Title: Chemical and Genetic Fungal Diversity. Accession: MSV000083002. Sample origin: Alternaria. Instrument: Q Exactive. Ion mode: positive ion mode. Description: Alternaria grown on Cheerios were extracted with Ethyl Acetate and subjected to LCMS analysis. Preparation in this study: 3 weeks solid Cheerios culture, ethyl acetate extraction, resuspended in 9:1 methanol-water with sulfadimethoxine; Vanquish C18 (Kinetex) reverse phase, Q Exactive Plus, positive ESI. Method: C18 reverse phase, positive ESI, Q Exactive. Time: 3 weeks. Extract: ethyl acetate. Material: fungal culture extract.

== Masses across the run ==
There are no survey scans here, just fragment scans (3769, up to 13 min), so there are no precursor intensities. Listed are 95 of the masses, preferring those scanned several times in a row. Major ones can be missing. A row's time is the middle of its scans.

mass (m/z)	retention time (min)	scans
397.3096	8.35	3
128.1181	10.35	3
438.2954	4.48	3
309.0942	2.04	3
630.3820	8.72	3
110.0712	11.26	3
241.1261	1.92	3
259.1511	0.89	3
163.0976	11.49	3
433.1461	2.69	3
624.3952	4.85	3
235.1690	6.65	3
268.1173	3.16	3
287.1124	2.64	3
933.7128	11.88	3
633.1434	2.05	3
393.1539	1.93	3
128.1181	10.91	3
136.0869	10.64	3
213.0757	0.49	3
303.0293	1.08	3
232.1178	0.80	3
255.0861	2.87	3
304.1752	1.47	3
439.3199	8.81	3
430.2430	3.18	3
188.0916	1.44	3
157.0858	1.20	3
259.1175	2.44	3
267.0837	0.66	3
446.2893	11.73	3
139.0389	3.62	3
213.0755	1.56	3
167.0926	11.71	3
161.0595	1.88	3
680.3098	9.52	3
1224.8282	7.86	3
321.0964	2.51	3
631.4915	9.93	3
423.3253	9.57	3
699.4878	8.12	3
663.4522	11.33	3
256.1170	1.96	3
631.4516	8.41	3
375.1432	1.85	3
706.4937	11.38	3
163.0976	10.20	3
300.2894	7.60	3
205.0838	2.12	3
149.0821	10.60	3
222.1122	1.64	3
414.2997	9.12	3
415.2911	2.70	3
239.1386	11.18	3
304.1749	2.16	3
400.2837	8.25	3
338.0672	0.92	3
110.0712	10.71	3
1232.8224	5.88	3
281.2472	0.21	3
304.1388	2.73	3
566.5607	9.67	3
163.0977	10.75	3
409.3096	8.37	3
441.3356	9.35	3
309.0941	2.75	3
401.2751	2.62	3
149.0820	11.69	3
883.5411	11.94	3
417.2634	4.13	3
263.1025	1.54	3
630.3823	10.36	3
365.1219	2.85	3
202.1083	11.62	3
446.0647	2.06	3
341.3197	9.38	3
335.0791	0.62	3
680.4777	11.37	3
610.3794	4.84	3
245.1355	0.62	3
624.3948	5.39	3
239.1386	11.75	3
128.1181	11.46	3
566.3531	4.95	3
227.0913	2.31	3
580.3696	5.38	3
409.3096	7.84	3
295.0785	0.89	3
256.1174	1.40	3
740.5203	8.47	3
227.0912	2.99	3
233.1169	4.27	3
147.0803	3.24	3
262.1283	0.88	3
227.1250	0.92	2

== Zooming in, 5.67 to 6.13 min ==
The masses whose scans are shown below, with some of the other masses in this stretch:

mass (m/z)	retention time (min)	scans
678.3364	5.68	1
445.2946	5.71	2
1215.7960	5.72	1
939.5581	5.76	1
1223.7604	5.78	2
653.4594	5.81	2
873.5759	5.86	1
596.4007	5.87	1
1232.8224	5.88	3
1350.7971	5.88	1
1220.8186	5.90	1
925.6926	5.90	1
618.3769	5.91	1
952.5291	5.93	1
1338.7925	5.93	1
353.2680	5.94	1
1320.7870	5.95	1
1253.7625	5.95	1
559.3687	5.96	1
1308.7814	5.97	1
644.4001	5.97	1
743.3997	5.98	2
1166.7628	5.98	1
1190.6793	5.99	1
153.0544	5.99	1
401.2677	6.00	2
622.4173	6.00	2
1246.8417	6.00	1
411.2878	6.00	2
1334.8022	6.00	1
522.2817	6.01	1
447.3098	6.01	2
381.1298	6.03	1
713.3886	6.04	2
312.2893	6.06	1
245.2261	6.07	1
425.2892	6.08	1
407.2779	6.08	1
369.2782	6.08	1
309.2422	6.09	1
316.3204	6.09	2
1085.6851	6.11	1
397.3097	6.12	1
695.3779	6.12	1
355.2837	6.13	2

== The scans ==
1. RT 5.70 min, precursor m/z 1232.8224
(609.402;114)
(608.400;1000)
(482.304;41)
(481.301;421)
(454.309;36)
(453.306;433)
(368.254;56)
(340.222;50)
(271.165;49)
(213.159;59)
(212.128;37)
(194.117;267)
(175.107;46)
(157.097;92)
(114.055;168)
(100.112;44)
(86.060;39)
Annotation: Composition C62H110N11O14+; not identified further. This ion alone may not settle the call.

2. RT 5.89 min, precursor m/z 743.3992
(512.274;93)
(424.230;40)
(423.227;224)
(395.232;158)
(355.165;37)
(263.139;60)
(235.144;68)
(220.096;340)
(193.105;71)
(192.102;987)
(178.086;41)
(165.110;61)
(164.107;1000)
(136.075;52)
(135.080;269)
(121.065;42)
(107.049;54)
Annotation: Best ion formula, uncertain: C42H55N4O8+.

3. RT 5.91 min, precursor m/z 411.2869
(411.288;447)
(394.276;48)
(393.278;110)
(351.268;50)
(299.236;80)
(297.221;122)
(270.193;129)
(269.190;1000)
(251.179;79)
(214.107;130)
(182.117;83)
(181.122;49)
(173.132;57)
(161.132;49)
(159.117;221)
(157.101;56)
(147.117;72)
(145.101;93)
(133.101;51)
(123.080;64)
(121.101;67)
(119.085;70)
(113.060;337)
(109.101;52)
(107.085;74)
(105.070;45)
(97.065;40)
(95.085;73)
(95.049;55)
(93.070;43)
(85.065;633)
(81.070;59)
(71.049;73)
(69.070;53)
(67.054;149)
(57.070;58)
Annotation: Best ion formula, uncertain: C27H39O3+. This ion alone may not settle the call.

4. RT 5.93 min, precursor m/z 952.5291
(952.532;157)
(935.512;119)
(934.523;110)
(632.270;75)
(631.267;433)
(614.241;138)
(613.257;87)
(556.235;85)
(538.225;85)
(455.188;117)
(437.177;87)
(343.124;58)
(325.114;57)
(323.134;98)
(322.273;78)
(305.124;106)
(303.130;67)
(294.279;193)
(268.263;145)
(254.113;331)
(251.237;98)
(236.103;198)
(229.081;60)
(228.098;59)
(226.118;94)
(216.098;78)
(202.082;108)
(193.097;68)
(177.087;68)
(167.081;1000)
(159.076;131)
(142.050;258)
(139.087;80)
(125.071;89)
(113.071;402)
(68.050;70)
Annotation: Fragments with one fitting formula: 167.081 C8H11N2O2+, 159.076 C6H11N2O3+, 142.050 C6H8NO3+, 125.071 C6H9N2O+, 113.071 C5H9N2O+. Formula: undetermined. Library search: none.

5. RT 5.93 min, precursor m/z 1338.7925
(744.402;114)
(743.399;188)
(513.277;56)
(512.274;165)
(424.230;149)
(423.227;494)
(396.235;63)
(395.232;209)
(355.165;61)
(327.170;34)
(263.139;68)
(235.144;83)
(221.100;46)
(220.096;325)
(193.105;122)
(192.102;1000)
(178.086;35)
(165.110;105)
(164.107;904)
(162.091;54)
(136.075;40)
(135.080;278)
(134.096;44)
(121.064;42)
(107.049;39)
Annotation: Best ion formula, uncertain: C68H104N15O13+.

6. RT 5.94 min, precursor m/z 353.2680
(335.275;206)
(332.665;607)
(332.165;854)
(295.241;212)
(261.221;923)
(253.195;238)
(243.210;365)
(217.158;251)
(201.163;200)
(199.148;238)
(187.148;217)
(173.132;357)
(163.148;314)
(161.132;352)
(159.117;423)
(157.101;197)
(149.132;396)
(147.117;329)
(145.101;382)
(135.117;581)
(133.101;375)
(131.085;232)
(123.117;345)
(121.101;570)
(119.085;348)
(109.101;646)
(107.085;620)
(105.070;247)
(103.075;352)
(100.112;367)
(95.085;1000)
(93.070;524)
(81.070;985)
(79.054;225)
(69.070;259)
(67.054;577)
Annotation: Probably MG 18:3, C21H36O4, as [M+H]+.

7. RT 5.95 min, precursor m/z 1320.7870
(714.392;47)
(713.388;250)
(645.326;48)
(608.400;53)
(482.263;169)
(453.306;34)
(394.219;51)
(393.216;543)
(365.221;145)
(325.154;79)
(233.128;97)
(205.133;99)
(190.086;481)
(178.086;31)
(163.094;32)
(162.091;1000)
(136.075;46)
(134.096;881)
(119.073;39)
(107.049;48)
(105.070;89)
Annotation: Best ion formula, uncertain: C68H102N15O12+. This ion alone may not settle the call.

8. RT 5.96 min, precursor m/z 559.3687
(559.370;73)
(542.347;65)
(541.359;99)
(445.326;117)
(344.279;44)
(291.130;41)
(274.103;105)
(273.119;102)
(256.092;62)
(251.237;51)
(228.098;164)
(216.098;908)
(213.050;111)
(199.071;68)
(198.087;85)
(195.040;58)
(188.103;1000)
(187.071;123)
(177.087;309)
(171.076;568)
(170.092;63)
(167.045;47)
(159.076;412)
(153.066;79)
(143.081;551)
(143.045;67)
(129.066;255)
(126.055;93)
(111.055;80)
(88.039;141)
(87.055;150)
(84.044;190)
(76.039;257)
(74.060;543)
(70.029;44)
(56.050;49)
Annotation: Ion C27H51N4O8+, likely [M+H]+ of C27H50N4O8; structure open.

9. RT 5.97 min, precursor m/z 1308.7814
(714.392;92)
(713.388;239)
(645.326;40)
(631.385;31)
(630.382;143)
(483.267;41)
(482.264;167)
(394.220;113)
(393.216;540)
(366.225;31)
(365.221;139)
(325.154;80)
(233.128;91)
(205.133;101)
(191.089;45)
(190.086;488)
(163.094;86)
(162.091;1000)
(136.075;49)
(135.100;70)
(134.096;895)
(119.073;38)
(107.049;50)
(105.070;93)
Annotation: Fragments with one fitting formula: 134.096 C9H12N+, 105.070 C8H9+. Formula: undetermined. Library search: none.

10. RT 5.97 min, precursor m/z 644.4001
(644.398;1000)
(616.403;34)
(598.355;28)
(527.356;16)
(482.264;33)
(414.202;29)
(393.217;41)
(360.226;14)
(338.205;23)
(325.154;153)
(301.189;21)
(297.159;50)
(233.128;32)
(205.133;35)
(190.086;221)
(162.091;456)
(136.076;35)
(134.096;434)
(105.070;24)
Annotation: Fragments with one fitting formula: 136.076 C8H10NO+, 134.096 C9H12N+, 105.070 C8H9+. Formula: undetermined. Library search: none.

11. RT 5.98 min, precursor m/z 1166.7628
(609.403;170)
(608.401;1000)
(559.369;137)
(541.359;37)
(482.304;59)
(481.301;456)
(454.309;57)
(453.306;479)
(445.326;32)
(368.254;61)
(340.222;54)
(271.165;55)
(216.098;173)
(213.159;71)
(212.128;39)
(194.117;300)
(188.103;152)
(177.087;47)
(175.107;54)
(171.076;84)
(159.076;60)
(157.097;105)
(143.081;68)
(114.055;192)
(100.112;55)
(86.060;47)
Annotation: Fragments with one fitting formula: 171.076 C7H11N2O3+, 159.076 C6H11N2O3+, 157.097 C7H13N2O2+, 143.081 C6H11N2O2+, 114.055 C5H8NO2+. Formula: undetermined. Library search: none.

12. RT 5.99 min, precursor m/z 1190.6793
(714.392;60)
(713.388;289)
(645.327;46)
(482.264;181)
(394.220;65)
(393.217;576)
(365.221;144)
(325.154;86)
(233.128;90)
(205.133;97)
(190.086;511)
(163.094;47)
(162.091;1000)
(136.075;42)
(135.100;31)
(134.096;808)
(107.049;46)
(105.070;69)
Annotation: Fragments with one fitting formula: 134.096 C9H12N+, 105.070 C8H9+. Formula: undetermined. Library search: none.

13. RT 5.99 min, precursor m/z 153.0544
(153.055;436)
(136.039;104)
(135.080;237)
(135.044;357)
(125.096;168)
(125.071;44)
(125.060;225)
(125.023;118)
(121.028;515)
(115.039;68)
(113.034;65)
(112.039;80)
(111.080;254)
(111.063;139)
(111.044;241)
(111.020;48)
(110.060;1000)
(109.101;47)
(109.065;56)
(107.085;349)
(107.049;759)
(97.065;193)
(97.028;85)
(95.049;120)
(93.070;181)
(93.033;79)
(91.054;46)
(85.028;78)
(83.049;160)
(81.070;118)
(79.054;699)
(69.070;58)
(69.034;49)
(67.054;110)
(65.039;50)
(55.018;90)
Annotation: Neutral losses: H2O to 135.044, CH4O to 121.028, CH2O2 to 107.049, C2H2O3 to 79.054. Ion C8H9O3+, likely [M+H]+ of C8H8O3; structure open.
Candidates for C8H8O3 [M+H]+, with the chance of each: 6,8a-dihydro-4aH-pyrano[3,2-b]pyran-2-one, O=C1C=CC2OCC=CC2O1: 6%; CC1OC1C=C1C=CC(=O)O1 (in silico): 6%; 5-[(E)-4-hydroxybut-2-enylidene]furan-2-one, O=C1C=CC(=CC=CCO)O1: 3%; other: 85%

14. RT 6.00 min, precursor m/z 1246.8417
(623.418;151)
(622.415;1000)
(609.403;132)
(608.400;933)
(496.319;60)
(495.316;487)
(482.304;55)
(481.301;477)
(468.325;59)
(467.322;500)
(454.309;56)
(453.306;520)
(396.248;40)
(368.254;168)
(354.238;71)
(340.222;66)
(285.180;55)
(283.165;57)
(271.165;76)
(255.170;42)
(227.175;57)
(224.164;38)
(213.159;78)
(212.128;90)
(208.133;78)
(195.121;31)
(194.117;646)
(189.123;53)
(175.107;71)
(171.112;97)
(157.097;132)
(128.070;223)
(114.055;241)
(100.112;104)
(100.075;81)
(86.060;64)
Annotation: Fragments with one fitting formula: 171.112 C8H15N2O2+, 157.097 C7H13N2O2+, 128.070 C6H10NO2+, 114.055 C5H8NO2+, 100.112 C6H14N+. Formula: undetermined. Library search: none.

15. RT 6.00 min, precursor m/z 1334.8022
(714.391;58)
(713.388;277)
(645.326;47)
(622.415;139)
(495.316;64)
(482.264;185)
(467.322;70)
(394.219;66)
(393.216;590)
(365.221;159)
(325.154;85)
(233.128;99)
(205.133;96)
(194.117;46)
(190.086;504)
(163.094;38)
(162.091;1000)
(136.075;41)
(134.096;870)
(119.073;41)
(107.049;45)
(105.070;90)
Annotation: Fragments with one fitting formula: 134.096 C9H12N+, 105.070 C8H9+. Formula: undetermined. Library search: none.

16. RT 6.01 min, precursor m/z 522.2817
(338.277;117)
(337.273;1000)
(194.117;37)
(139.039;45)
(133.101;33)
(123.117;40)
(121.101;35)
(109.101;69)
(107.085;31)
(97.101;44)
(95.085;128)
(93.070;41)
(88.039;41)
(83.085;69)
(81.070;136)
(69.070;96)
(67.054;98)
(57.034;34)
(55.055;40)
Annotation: Composition C24H45NO9P+; not identified further.

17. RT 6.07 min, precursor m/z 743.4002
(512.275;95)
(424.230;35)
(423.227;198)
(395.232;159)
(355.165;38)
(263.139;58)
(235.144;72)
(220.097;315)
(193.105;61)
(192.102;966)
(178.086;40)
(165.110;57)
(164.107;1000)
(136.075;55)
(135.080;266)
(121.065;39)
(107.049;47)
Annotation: Best ion formula, uncertain: C42H55N4O8+.

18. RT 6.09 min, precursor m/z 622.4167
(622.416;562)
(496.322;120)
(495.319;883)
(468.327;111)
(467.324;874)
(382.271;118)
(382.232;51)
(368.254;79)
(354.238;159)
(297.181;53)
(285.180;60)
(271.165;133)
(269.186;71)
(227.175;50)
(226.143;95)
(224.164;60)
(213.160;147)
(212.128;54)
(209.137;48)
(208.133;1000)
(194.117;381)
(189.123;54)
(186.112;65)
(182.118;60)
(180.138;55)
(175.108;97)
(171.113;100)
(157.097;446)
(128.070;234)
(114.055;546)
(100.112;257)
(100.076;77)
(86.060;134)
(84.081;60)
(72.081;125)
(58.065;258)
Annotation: [M+H]+ of C32H55N5O7; a weak lead is Homodestcardin, CCC(C)C1NC(=O)C2C(C)CCN2C(=O)C(CC(C)C)OC(=O)CCNC(=O)C(C)N(C)C(=O)C(C(C)CC)N(C)C1=O or something close to it.
Candidates for C32H55N5O7 [M+H]+, with the chance of each: Homodestcardin, CCC(C)C1NC(=O)C2C(C)CCN2C(=O)C(CC(C)C)OC(=O)CCNC(=O)C(C)N(C)C(=O)C(C(C)CC)N(C)C1=O: 38%; CCC(C)C1C(=O)N(C)C(C)C(=O)NCCC(=O)OC(CC(C)C)C(=O)N2CCCC2C(=O)NC(C)(C(C)CC)C(=O)N1C: 6%; CCC(C)C1NC(=O)C2C(C)CCN2C(=O)C(C(C)CC)OC(=O)CCNC(=O)C(C)N(C)C(=O)C(C(C)CC)N(C)C1=O (in silico): 3%; other: 53%

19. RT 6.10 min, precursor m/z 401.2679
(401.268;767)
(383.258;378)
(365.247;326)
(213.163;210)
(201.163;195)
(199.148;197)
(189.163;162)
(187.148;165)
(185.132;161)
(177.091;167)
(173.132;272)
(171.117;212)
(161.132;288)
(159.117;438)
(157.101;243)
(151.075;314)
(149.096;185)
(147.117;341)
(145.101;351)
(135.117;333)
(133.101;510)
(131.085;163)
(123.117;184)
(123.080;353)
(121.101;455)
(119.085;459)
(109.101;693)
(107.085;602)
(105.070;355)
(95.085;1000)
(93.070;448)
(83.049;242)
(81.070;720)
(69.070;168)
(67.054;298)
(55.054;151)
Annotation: Composition C25H37O4+; not identified further.

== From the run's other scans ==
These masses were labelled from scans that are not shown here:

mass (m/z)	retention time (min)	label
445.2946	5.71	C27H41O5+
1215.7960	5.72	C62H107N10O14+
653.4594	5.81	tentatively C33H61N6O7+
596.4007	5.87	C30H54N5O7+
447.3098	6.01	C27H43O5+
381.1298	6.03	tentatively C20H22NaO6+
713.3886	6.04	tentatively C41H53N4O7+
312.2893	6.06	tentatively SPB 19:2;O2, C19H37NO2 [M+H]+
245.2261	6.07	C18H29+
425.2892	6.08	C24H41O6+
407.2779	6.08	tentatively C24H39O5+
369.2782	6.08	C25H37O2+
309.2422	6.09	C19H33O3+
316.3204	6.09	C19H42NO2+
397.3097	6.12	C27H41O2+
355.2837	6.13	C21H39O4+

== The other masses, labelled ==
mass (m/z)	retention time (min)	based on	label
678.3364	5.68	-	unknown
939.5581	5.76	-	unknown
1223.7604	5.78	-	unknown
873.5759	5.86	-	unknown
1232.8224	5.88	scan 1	probably C62H110N11O14+
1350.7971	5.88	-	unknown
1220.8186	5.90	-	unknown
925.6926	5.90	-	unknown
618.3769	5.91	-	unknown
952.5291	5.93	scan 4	unknown
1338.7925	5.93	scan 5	tentatively C68H104N15O13+
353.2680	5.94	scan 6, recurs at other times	likely MG 18:3, C21H36O4 [M+H]+ (perhaps background, or a peak's tail)
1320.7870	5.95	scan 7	tentatively C68H102N15O12+
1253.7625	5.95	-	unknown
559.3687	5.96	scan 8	probably C27H50N4O8 [M+H]+
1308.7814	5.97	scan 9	unknown
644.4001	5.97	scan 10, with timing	probably [M+Na]+ of the molecule that gives 622.4173 (tentatively Homodestcardin or an isomer)
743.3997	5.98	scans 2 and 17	tentatively C42H55N4O8+
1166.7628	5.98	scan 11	unknown
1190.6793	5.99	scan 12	unknown
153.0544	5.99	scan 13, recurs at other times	probably C8H8O3 [M+H]+ (perhaps background, or a peak's tail)
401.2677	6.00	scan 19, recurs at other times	C25H37O4+ (perhaps background, or a peak's tail)
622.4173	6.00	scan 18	tentatively Homodestcardin or an isomer, C32H55N5O7 [M+H]+
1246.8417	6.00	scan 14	unknown
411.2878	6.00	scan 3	tentatively C27H39O3+
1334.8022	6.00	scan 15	unknown
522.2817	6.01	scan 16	C24H45NO9P+
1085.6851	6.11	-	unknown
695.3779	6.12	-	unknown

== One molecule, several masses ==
- At 6.00 min, 2 masses probably come from one molecule, tentatively Homodestcardin or an isomer (C32H55N5O7): 622.4173 [M+H]+ and 644.4001 [M+Na]+.